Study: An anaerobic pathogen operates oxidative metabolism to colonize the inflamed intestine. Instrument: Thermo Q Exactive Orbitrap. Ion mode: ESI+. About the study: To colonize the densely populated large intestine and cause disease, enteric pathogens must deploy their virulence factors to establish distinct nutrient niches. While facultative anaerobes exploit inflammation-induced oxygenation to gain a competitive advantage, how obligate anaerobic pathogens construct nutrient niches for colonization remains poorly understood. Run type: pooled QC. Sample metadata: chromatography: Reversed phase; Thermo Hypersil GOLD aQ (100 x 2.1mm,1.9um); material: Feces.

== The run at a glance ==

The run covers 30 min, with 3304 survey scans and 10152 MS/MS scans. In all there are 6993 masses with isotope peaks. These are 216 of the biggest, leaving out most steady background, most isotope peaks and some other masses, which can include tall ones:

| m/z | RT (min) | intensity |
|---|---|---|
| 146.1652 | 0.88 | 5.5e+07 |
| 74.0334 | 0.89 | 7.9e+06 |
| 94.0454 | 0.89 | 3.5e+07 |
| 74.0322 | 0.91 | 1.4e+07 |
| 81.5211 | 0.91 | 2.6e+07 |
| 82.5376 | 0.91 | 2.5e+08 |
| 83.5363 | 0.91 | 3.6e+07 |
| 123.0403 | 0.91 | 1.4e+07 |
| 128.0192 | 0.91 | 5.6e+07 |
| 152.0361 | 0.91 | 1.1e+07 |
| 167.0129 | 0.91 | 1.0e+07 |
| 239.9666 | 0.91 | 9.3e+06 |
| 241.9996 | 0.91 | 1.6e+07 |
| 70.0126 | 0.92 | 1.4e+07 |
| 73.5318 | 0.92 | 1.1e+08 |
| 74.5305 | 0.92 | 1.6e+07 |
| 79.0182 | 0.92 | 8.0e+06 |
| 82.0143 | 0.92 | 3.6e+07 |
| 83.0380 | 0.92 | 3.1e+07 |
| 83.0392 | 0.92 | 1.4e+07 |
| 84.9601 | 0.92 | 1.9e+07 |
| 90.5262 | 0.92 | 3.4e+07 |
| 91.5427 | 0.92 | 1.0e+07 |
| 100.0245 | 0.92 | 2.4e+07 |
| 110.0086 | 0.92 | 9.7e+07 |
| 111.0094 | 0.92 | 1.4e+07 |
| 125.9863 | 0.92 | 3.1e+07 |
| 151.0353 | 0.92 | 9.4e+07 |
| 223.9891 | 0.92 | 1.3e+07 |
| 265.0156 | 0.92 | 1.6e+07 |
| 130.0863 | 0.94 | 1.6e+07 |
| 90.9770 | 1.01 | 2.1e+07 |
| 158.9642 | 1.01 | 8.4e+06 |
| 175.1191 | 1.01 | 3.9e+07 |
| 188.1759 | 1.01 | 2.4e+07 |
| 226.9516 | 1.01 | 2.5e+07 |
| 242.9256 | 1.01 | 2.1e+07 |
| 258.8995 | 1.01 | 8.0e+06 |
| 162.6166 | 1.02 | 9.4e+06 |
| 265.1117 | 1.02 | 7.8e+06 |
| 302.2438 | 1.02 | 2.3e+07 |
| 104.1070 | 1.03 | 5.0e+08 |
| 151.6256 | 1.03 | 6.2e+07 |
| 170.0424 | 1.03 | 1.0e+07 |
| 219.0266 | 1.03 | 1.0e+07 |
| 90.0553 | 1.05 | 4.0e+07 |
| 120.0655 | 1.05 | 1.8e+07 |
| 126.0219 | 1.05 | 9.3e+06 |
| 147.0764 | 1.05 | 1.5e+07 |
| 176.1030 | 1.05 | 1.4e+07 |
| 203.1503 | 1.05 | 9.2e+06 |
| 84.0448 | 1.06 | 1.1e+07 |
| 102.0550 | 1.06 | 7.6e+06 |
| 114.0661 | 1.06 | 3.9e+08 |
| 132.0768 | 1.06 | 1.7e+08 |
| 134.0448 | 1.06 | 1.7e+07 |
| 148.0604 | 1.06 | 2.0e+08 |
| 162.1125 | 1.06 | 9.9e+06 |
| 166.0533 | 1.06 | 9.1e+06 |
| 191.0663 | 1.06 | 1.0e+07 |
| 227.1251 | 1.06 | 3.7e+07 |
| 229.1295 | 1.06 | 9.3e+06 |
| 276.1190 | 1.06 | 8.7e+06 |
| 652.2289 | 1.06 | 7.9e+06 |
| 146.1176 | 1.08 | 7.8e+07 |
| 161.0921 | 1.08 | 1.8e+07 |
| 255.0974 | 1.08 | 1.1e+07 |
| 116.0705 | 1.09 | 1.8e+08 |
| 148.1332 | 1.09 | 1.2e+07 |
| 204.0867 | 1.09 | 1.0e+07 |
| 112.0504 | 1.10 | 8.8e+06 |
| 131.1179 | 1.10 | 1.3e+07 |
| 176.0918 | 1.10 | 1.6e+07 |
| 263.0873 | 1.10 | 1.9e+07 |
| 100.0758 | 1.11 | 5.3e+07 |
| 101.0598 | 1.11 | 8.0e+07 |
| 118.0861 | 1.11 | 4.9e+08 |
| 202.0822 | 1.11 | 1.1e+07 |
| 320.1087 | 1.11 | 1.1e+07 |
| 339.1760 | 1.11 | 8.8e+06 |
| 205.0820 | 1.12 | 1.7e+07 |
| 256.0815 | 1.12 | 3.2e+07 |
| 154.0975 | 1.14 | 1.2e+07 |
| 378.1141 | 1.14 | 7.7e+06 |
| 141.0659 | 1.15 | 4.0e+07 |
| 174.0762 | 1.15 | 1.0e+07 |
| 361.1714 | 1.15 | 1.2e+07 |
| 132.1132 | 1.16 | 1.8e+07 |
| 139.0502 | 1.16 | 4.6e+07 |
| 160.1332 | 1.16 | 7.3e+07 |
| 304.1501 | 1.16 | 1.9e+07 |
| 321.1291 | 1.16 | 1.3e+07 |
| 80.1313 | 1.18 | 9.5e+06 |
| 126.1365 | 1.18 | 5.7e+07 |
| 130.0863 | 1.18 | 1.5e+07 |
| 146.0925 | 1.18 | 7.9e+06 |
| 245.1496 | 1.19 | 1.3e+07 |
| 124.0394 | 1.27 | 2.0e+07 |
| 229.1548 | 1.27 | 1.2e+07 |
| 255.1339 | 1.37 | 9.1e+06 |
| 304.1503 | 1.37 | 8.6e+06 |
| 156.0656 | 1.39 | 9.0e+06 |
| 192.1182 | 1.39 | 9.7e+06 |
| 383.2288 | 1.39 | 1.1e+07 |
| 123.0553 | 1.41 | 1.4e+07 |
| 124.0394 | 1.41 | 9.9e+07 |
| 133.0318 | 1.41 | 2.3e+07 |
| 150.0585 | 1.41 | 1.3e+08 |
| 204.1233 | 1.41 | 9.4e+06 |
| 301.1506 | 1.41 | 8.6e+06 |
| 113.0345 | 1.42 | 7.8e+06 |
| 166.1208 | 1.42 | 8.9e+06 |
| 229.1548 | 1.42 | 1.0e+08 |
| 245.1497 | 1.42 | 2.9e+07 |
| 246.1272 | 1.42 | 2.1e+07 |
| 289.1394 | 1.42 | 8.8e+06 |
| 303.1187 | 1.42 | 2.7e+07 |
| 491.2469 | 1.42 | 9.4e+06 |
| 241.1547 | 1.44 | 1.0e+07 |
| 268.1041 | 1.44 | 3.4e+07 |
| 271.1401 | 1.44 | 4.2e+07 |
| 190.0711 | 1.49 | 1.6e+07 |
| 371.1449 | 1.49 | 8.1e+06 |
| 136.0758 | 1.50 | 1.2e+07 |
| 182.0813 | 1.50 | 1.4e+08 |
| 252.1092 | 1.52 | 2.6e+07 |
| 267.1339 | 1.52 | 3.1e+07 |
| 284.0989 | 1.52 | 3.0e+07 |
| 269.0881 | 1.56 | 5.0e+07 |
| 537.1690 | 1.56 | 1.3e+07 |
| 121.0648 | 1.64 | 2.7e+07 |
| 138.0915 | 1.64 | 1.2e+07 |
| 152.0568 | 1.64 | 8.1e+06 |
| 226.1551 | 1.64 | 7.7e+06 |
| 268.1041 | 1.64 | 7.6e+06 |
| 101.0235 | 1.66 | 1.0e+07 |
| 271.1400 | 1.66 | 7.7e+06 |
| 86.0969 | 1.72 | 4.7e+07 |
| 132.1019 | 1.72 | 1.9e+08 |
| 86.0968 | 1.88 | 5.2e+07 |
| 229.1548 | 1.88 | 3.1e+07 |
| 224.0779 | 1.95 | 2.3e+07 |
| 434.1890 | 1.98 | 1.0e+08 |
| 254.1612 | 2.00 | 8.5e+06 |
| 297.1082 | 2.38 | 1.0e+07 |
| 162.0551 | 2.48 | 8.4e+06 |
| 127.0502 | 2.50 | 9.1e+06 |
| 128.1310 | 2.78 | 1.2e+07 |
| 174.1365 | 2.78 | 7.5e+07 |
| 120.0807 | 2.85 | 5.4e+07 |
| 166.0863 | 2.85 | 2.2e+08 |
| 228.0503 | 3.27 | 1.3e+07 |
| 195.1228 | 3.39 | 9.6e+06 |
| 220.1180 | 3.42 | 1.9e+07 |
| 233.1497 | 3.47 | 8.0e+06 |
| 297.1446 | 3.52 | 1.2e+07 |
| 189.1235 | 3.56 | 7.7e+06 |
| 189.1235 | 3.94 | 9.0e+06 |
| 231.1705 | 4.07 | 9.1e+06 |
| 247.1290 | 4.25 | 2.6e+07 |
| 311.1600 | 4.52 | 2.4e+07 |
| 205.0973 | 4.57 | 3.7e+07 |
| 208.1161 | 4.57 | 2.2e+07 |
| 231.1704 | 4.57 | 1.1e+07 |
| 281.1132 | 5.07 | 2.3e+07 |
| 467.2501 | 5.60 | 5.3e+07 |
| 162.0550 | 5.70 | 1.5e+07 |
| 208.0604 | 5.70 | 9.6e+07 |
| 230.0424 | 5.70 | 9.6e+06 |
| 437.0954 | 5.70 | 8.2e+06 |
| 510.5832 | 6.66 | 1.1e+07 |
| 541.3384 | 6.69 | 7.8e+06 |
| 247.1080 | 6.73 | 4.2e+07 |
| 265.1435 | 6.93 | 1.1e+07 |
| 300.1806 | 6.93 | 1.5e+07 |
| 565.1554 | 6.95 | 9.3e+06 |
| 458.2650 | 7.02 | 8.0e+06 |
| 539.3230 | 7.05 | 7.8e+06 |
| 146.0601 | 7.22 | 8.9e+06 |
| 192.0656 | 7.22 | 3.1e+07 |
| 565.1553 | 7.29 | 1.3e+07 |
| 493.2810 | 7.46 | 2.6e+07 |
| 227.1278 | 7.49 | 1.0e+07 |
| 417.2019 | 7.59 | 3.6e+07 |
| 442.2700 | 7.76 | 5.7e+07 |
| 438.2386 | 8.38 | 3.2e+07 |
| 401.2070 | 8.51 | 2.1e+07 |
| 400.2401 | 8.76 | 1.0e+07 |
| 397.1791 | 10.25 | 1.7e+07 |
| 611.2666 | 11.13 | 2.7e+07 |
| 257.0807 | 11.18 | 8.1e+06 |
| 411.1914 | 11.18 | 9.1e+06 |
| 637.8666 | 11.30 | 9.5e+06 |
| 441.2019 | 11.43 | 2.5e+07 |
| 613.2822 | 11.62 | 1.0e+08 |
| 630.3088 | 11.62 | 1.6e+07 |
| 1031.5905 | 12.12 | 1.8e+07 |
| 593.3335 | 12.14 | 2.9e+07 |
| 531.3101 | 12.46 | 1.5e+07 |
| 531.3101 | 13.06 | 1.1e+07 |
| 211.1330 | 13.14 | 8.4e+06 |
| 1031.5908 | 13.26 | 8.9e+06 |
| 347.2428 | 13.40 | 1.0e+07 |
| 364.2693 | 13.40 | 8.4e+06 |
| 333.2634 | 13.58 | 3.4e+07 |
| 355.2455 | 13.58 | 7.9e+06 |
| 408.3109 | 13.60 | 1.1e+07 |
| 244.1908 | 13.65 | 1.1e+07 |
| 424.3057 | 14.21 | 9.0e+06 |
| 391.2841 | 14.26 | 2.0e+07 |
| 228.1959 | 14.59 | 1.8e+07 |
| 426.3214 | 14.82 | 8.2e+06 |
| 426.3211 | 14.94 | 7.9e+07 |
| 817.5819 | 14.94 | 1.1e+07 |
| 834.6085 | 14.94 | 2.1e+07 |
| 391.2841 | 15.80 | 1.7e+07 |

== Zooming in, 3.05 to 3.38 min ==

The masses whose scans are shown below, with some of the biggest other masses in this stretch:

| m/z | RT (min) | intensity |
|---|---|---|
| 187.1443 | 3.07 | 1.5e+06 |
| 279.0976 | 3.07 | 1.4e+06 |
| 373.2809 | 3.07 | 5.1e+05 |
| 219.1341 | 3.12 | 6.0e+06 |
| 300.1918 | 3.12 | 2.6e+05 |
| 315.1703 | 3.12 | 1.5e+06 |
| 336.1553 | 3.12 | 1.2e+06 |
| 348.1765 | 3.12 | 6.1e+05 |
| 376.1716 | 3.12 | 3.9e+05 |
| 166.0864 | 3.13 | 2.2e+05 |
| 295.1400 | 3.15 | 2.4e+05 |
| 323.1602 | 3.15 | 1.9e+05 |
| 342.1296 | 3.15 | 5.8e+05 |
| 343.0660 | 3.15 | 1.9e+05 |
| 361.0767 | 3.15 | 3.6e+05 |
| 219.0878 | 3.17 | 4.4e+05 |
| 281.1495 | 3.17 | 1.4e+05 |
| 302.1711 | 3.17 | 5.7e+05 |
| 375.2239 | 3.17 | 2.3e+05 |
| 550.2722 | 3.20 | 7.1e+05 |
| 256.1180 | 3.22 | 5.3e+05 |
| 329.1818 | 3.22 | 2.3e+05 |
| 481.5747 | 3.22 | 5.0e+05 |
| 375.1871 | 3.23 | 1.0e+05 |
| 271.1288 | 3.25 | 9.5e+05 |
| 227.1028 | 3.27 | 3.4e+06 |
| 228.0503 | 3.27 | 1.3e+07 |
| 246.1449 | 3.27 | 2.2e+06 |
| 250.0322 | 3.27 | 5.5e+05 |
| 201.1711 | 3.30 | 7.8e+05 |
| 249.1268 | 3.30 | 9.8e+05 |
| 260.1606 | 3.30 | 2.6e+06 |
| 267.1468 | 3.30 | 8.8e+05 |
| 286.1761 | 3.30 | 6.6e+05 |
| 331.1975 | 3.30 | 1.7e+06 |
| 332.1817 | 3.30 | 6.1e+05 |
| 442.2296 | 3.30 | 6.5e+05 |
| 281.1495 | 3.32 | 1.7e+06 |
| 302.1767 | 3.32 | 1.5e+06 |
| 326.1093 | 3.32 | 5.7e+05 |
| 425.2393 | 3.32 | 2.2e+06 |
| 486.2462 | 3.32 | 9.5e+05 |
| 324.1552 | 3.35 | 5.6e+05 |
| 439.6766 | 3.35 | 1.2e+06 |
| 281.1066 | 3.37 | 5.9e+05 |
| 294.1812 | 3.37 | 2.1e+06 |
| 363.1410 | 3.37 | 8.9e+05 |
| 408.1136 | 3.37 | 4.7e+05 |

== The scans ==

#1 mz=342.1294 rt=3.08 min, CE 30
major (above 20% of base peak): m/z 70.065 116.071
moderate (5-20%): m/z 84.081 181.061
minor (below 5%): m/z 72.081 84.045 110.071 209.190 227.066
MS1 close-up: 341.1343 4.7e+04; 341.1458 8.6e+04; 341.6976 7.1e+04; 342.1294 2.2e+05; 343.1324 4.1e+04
Ion C14H20N3O7+, likely [M+H]+ of C14H19N3O7; structure open. Estimated probability 0.89.
Possible structures (probability): O=C(O)CC(NC(=O)C1CCC(=O)N1)C(=O)N1CCCC1C(=O)O as [M+H]+ (in silico), p=0.21 | Glu-Asp-Pro, NC(CCC(=O)O)C(=O)NC(CC(=O)O)C(=O)N1CCCC1C(=O)O as [M+H-H2O]+, p=0.03 | something else, p=0.76
Annotated peaks: 70.065 C4H8N+ | 72.081 C4H10N+ | 84.045 C4H6NO+ | 84.081 C5H10N+ | 110.071 C5H8N3+ | 116.071 C5H10NO2+ | 181.061 C8H9N2O3+ | 227.066 C9H11N2O5+

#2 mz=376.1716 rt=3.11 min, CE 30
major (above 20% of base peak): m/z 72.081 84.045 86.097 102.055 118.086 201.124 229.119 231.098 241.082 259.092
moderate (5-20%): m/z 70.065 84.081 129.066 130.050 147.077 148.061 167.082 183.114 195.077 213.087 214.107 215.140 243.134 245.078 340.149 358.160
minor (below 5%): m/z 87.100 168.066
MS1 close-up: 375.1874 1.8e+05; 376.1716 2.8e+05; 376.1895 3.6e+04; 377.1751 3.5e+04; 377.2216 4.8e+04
Tentatively Glu-Glu-Val, CC(C)C(NC(=O)C(CCC(=O)O)NC(=O)C(N)CCC(=O)O)C(=O)O or a related isomer (C15H25N3O8, [M+H]+). Estimated probability 0.56. Class: Polypeptides.
Annotated peaks: 70.065 C4H8N+ | 72.081 C4H10N+ | 84.045 C4H6NO+ | 84.081 C5H10N+ | 86.097 C5H12N+ | 102.055 C4H8NO2+ | 118.086 C5H12NO2+ | 129.066 C5H9N2O2+ | 130.050 C5H8NO3+ | 147.077 C5H11N2O3+ | 148.061 C5H10NO4+ | 167.082 C8H11N2O2+ | 168.066 C8H10NO3+ | 183.114 C9H15N2O2+ | 195.077 C9H11N2O3+ | 201.124 C9H17N2O3+ | 213.087 C9H13N2O4+ | 214.107 C10H16NO4+ | 215.140 C10H19N2O3+ | 229.119 C10H17N2O4+ | 231.098 C9H15N2O5+ | 241.082 C10H13N2O5+ | 243.134 C11H19N2O4+ | 245.078 C9H13N2O6+ | 259.092 C10H15N2O6+

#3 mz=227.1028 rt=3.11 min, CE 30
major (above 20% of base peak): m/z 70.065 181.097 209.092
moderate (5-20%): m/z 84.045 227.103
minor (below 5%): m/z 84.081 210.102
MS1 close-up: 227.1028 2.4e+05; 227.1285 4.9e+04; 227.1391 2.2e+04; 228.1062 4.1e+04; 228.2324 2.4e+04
Tentatively Cyclo(Pro-Glu), O=C(O)CCC1NC(=O)C2CCCN2C1=O or a related isomer (C10H14N2O4, [M+H]+). Estimated probability 0.59.
Annotated peaks: 70.065 C4H8N+ | 84.045 C4H6NO+ | 181.097 C9H13N2O2+ (CH2O2 lost) | 209.092 C10H13N2O3+ (H2O lost) | 227.103 precursor

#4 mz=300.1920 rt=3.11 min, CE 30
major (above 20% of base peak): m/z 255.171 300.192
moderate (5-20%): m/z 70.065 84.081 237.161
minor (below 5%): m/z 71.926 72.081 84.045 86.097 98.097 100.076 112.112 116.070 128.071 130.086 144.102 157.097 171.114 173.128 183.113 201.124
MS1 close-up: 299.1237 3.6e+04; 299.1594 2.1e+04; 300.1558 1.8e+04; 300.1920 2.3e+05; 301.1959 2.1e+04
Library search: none. Candidate ion formulas, none certain: C14H26N3O4+, score 0.66. Top candidate: [M+H]+ of C14H25N3O4. If C14H26N3O4+: peaks explained: 255.171 C13H23N2O3+, 237.161 C13H21N2O2+, 201.124 C9H17N2O3+, 183.113 C9H15N2O2+, 173.128 C8H17N2O2+, 171.114 C8H15N2O2+, 157.097 C7H13N2O2+, 144.102 C7H14NO2+, 130.086 C6H12NO2+, 128.071 C6H10NO2+, 116.070 C5H10NO2+, 112.112 C7H14N+, 100.076 C5H10NO+, 98.097 C6H12N+, 86.097 C5H12N+, 84.081 C5H10N+, 72.081 C4H10N+, 70.065 C4H8N+. Precursor loses CH3NO to 255.171.

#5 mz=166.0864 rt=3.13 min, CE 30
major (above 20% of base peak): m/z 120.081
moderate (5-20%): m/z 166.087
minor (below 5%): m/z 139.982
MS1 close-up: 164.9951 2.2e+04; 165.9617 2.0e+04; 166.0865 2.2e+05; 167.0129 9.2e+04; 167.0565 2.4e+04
Likely Phenylalanine, NC(Cc1ccccc1)C(=O)O (C9H11NO2, [M+H]+). Estimated probability 0.83.
Possible structures for C9H11NO2 [M+H]+ (probability): Phenylalanine, NC(Cc1ccccc1)C(=O)O, p=0.83 | something else, p=0.17
Annotated peaks: 120.081 C8H10N+ phenylalanine immonium | 166.087 precursor

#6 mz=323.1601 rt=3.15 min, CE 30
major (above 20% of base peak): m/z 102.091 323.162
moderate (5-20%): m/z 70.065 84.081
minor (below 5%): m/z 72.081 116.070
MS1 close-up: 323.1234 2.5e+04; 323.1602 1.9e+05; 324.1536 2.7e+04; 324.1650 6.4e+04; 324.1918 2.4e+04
Best ion formula, uncertain: C16H23N2O5+. Estimated probability 0.90.
Annotated peaks: 70.065 C4H8N+ | 84.081 C5H10N+ | 102.091 C5H12NO+ | 323.162 precursor

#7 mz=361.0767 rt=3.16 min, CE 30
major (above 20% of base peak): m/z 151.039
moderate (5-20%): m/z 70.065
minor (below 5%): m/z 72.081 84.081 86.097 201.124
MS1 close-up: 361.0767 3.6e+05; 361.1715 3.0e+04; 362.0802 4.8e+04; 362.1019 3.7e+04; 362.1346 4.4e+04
Best ion formula, uncertain: C14H17O11+. Estimated probability 0.57.
Annotated peaks: 151.039 C8H7O3+

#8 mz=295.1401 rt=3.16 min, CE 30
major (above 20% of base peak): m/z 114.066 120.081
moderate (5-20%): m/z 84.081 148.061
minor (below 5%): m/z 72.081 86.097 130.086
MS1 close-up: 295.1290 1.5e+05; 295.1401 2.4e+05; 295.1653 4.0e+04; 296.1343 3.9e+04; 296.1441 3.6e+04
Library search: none. Candidate ion formulas, none certain: C13H19N4O4+, score 0.63. Top candidate: [M+H]+ of C13H18N4O4. If C13H19N4O4+: assigned ions: 148.061 C5H10NO4+, 120.081 C8H10N+, 114.066 C4H8N3O+, 84.081 C5H10N+. The spectrum may be mixed.

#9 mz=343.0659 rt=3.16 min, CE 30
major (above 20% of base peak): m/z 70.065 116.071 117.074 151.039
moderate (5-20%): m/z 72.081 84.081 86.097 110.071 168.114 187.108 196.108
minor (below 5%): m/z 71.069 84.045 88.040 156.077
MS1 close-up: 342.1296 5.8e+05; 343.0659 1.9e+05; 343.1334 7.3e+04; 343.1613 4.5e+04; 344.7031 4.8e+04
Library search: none. No formula scored well. By mass alone: 116.071 C5H10NO2+, 110.071 C5H8N3+, 84.081 C5H10N+, 72.081 C4H10N+, 70.065 C4H8N+. The spectrum may be mixed.

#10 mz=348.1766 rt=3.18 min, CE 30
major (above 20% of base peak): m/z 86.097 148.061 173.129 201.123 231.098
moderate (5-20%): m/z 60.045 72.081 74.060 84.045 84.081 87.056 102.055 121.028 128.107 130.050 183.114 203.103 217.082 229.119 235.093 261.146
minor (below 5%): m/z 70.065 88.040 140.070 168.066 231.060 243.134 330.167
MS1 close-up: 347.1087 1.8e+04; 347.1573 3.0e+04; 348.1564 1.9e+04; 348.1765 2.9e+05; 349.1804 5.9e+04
Ion C14H26N3O7+, likely [M+H]+ of C14H25N3O7; structure open. Estimated probability 0.98.
Possible structures for C14H25N3O7 [M+H]+ (probability): Leu-Ser-Glu, CC(C)CC(N)C(=O)NC(CO)C(=O)NC(CCC(=O)O)C(=O)O, p=0.17 | something else, p=0.83
Annotated peaks: 60.045 C2H6NO+ | 70.065 C4H8N+ | 72.081 C4H10N+ | 74.060 C3H8NO+ | 84.045 C4H6NO+ | 84.081 C5H10N+ | 86.097 C5H12N+ | 87.056 C3H7N2O+ | 102.055 C4H8NO2+ | 121.028 C7H5O2+ | 128.107 C7H14NO+ | 130.050 C5H8NO3+ | 140.070 C7H10NO2+ | 148.061 C5H10NO4+ | 168.066 C8H10NO3+ | 173.129 C8H17N2O2+ | 183.114 C9H15N2O2+ | 201.123 C9H17N2O3+ | 203.103 C8H15N2O4+ | 217.082 C8H13N2O5+ | 229.119 C10H17N2O4+ | 231.098 C9H15N2O5+ | 235.093 C8H15N2O6+ | 261.146 C11H21N2O5+ (C3H5NO2 lost) | 330.167 C14H24N3O6+ (H2O lost)

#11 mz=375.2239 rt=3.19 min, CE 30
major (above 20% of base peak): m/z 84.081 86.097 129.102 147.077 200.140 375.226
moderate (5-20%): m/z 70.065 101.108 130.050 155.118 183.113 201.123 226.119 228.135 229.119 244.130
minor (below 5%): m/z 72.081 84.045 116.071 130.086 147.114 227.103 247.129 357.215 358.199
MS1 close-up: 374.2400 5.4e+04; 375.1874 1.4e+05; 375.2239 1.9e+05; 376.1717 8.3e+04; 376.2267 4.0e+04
Tentatively Asp-Lys-Leu, CC(C)CC(NC(=O)C(CCCCN)NC(=O)C(N)CC(=O)O)C(=O)O or a related isomer (C16H30N4O6, [M+H]+). Estimated probability 0.52.
Possible structures for C16H30N4O6 [M+H]+ (probability): Asp-Lys-Leu, CC(C)CC(NC(=O)C(CCCCN)NC(=O)C(N)CC(=O)O)C(=O)O, p=0.09 | Asp-Lys-Ile, CCC(C)C(NC(=O)C(CCCCN)NC(=O)C(N)CC(=O)O)C(=O)O, p=0.05 | something else, p=0.86
Annotated peaks: 70.065 C4H8N+ | 72.081 C4H10N+ | 84.045 C4H6NO+ | 84.081 C5H10N+ | 86.097 C5H12N+ | 101.108 C5H13N2+ | 129.102 C6H13N2O+ | 130.050 C5H8NO3+ | 130.086 C6H12NO2+ | 147.077 C5H11N2O3+ | 147.114 C6H15N2O2+ | 155.118 C8H15N2O+ | 183.113 C9H15N2O2+ | 200.140 C9H18N3O2+ | 201.123 C9H17N2O3+ | 226.119 C10H16N3O3+ | 228.135 C10H18N3O3+ | 229.119 C10H17N2O4+ | 244.130 C10H18N3O4+ | 247.129 C10H19N2O5+ | 357.215 C16H29N4O5+ (H2O lost) | 375.226 precursor

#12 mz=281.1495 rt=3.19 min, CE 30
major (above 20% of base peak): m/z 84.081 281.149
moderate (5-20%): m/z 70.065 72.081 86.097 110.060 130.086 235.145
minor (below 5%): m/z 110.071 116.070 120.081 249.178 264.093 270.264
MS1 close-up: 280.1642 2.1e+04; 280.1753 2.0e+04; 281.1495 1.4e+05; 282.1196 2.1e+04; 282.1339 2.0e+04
[M+H]+ of C14H20N2O4; probably Val-Tyr, CC(C)C(N)C(=O)NC(Cc1ccc(O)cc1)C(=O)O or a near isomer. Estimated probability 0.79. Class: Carboxylic acids and derivatives. A better scan would help confirm this.
Annotated peaks: 70.065 C4H8N+ | 72.081 C4H10N+ | 84.081 C5H10N+ | 86.097 C5H12N+ | 110.060 C6H8NO+ | 116.070 C5H10NO2+ | 120.081 C8H10N+ | 130.086 C6H12NO2+ | 235.145 C13H19N2O2+ (CH2O2 lost) | 281.149 precursor

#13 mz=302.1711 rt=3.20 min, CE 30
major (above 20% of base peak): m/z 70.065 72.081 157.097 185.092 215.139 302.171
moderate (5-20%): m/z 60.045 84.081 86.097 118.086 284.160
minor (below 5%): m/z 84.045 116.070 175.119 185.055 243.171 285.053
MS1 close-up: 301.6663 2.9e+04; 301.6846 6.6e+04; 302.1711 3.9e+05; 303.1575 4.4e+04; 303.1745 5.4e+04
[M+H]+ of C13H23N3O5; probably Ser-Pro-Val, CC(C)C(NC(=O)C1CCCN1C(=O)C(N)CO)C(=O)O or a near isomer. Estimated probability 0.72.
Annotated peaks: 60.045 C2H6NO+ | 70.065 C4H8N+ | 72.081 C4H10N+ | 84.045 C4H6NO+ | 84.081 C5H10N+ | 86.097 C5H12N+ | 118.086 C5H12NO2+ | 157.097 C7H13N2O2+ | 185.092 C8H13N2O3+ | 215.139 C10H19N2O3+ (C3H5NO2 lost) | 284.160 C13H22N3O4+ (H2O lost) | 302.171 precursor

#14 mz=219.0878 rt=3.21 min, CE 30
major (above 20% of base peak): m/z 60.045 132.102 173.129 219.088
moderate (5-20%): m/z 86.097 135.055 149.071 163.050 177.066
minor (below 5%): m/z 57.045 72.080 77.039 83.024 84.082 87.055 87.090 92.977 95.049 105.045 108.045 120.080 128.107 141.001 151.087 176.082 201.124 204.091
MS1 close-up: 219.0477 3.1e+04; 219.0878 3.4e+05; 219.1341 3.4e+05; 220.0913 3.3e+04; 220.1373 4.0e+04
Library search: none. No formula scored well. By mass alone: 151.087 C8H11N2O+, 132.102 C6H14NO2+, 128.107 C7H14NO+, 108.045 C6H6NO+, 105.045 C6H5N2+, 95.049 C6H7O+, 87.055 C3H7N2O+, 77.039 C6H5+, 60.045 C2H6NO+. The spectrum may be mixed.

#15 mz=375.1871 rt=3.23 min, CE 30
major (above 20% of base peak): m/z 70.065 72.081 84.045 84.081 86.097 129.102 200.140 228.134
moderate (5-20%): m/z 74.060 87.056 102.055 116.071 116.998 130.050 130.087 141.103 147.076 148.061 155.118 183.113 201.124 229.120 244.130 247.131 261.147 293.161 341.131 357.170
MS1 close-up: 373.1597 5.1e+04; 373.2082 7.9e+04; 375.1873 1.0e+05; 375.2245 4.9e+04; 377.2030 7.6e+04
Tentatively Leu-Asn-Glu, CC(C)CC(N)C(=O)NC(CC(N)=O)C(=O)NC(CCC(=O)O)C(=O)O or a related isomer (C15H26N4O7, [M+H]+). Estimated probability 0.51.
Annotated peaks: 70.065 C4H8N+ | 72.081 C4H10N+ | 74.060 C3H8NO+ | 84.045 C4H6NO+ | 84.081 C5H10N+ | 86.097 C5H12N+ | 87.056 C3H7N2O+ | 102.055 C4H8NO2+ | 116.071 C5H10NO2+ | 129.102 C6H13N2O+ | 130.050 C5H8NO3+ | 130.087 C6H12NO2+ | 141.103 C7H13N2O+ | 147.076 C5H11N2O3+ | 148.061 C5H10NO4+ | 155.118 C8H15N2O+ | 183.113 C9H15N2O2+ | 200.140 C9H18N3O2+ | 201.124 C9H17N2O3+ | 228.134 C10H18N3O3+ | 244.130 C10H18N3O4+ | 293.161 C14H21N4O3+

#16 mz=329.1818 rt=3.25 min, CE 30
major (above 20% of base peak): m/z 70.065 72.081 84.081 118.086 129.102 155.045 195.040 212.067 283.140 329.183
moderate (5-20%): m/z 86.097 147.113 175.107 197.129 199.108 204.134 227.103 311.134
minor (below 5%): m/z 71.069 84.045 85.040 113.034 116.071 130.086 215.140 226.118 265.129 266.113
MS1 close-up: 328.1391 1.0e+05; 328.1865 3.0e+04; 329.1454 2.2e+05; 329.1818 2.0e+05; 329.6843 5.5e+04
Ion C14H25N4O5+, likely [M+H]+ of C14H24N4O5; structure open. Estimated probability 0.84. The spectrum may be mixed.
Annotated peaks: 70.065 C4H8N+ | 72.081 C4H10N+ | 84.045 C4H6NO+ | 84.081 C5H10N+ | 85.040 C3H5N2O+ | 86.097 C5H12N+ | 113.034 C4H5N2O2+ | 118.086 C5H12NO2+ | 129.102 C6H13N2O+ | 130.086 C6H12NO2+ | 147.113 C6H15N2O2+ | 155.045 C6H7N2O3+ | 175.107 C7H15N2O3+ | 197.129 C10H17N2O2+ | 199.108 C9H15N2O3+ | 204.134 C8H18N3O3+ | 212.067 C8H10N3O4+ | 226.118 C10H16N3O3+ | 227.103 C10H15N2O4+ | 283.140 C12H19N4O4+ (C2H6O lost) | 329.183 precursor

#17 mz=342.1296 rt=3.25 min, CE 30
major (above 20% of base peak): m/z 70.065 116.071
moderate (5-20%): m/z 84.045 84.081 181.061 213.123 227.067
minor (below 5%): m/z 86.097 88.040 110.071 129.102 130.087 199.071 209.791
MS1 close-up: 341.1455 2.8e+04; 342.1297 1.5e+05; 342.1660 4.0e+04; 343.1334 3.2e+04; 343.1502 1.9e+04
Ion C14H20N3O7+, likely [M+H]+ of C14H19N3O7; structure open. Estimated probability 0.88.
Possible structures (probability): O=C(O)CC(NC(=O)C1CCC(=O)N1)C(=O)N1CCCC1C(=O)O as [M+H]+ (in silico), p=0.21 | Glu-Asp-Pro, NC(CCC(=O)O)C(=O)NC(CC(=O)O)C(=O)N1CCCC1C(=O)O as [M+H-H2O]+, p=0.03 | something else, p=0.76
Annotated peaks: 70.065 C4H8N+ | 84.045 C4H6NO+ | 84.081 C5H10N+ | 116.071 C5H10NO2+ | 181.061 C8H9N2O3+ | 199.071 C8H11N2O4+ | 213.123 C10H17N2O3+ | 227.067 C9H11N2O5+

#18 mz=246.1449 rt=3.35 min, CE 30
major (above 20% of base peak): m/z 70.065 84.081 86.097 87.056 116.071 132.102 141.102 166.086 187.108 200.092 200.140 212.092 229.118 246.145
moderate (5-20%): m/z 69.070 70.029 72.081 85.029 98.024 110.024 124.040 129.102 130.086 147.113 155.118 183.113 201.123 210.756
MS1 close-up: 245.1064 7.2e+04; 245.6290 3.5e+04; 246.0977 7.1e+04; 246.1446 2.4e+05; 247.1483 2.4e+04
Ion C10H20N3O4+, likely [M+H]+ of C10H19N3O4; structure open. Estimated probability 0.95.
Possible structures for C10H19N3O4 [M+H]+ (probability): Asparaginyl-Isoleucine, CCC(C)C(NC(=O)C(N)CC(N)=O)C(=O)O, p=0.18 | Asn-Leu, CC(C)CC(NC(=O)C(N)CC(N)=O)C(=O)O, p=0.04 | something else, p=0.78
Annotated peaks: 69.070 C5H9+ | 70.029 C3H4NO+ | 70.065 C4H8N+ | 72.081 C4H10N+ | 84.081 C5H10N+ | 85.029 C4H5O2+ | 86.097 C5H12N+ | 87.056 C3H7N2O+ | 98.024 C4H4NO2+ | 110.024 C5H4NO2+ | 116.071 C5H10NO2+ | 124.040 C6H6NO2+ | 129.102 C6H13N2O+ | 130.086 C6H12NO2+ | 132.102 C6H14NO2+ | 141.102 C7H13N2O+ | 147.113 C6H15N2O2+ (C4H5NO2 lost) | 155.118 C8H15N2O+ (C2H5NO3 lost) | 166.086 C9H12NO2+ | 183.113 C9H15N2O2+ (CH5NO2 lost) | 187.108 C8H15N2O3+ (C2H5NO lost) | 200.092 C9H14NO4+ (CH6N2 lost) | 200.140 C9H18N3O2+ (CH2O2 lost) | 201.123 C9H17N2O3+ (CH3NO lost) | 229.118 C10H17N2O4+ (NH3 lost) | 246.145 precursor

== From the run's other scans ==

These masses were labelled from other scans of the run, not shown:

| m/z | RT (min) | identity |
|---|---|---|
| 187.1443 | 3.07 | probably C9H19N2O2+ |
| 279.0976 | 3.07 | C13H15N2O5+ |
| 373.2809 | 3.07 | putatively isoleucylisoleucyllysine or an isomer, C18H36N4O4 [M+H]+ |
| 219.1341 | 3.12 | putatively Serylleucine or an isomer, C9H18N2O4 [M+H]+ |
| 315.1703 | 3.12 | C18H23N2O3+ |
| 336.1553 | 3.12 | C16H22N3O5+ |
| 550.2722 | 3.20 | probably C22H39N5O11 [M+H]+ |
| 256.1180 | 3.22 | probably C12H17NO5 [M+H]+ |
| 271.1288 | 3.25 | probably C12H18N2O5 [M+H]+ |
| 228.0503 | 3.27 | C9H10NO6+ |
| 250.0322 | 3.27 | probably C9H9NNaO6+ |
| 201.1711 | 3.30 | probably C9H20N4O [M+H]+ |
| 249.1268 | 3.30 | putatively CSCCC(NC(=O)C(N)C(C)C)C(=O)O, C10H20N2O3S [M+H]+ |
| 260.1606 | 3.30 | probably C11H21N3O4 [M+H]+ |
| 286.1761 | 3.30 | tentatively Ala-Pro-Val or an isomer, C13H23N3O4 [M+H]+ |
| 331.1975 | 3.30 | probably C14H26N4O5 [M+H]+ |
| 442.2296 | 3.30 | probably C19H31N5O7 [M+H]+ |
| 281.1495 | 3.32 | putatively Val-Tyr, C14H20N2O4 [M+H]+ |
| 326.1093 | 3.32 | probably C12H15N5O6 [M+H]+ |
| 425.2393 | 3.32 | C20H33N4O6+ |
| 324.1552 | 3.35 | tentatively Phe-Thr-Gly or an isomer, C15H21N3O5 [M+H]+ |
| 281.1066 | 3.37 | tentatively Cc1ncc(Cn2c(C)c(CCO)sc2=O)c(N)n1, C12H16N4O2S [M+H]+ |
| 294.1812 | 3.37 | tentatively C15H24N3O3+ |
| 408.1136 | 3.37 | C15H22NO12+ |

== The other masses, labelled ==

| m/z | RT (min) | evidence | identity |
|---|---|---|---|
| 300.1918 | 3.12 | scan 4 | not assigned |
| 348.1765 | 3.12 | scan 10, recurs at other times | probably C14H25N3O7 [M+H]+ (perhaps background, or a peak's tail) |
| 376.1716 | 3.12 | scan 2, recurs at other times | tentatively Glu-Glu-Val or an isomer, C15H25N3O8 [M+H]+ (perhaps background, or a peak's tail) |
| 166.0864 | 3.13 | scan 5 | likely Phenylalanine, C9H11NO2 [M+H]+ |
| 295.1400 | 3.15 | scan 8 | not assigned |
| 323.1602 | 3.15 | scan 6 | tentatively C16H23N2O5+ |
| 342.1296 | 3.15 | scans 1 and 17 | probably C14H19N3O7 [M+H]+ |
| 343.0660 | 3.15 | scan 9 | not assigned |
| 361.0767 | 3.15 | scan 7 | tentatively C14H17O11+ |
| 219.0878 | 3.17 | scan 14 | not assigned |
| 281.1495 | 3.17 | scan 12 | likely Val-Tyr or an isomer, C14H20N2O4 [M+H]+ |
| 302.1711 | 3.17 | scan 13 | likely Ser-Pro-Val or an isomer, C13H23N3O5 [M+H]+ |
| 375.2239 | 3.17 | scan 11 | tentatively Asp-Lys-Leu or an isomer, C16H30N4O6 [M+H]+ |
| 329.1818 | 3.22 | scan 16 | probably C14H24N4O5 [M+H]+ (the spectrum may be mixed) |
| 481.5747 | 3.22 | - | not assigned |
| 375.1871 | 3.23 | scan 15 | tentatively Leu-Asn-Glu or an isomer, C15H26N4O7 [M+H]+ |
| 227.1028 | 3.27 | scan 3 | tentatively Cyclo(Pro-Glu) or an isomer, C10H14N2O4 [M+H]+ |
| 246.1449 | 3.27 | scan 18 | probably C10H19N3O4 [M+H]+ |
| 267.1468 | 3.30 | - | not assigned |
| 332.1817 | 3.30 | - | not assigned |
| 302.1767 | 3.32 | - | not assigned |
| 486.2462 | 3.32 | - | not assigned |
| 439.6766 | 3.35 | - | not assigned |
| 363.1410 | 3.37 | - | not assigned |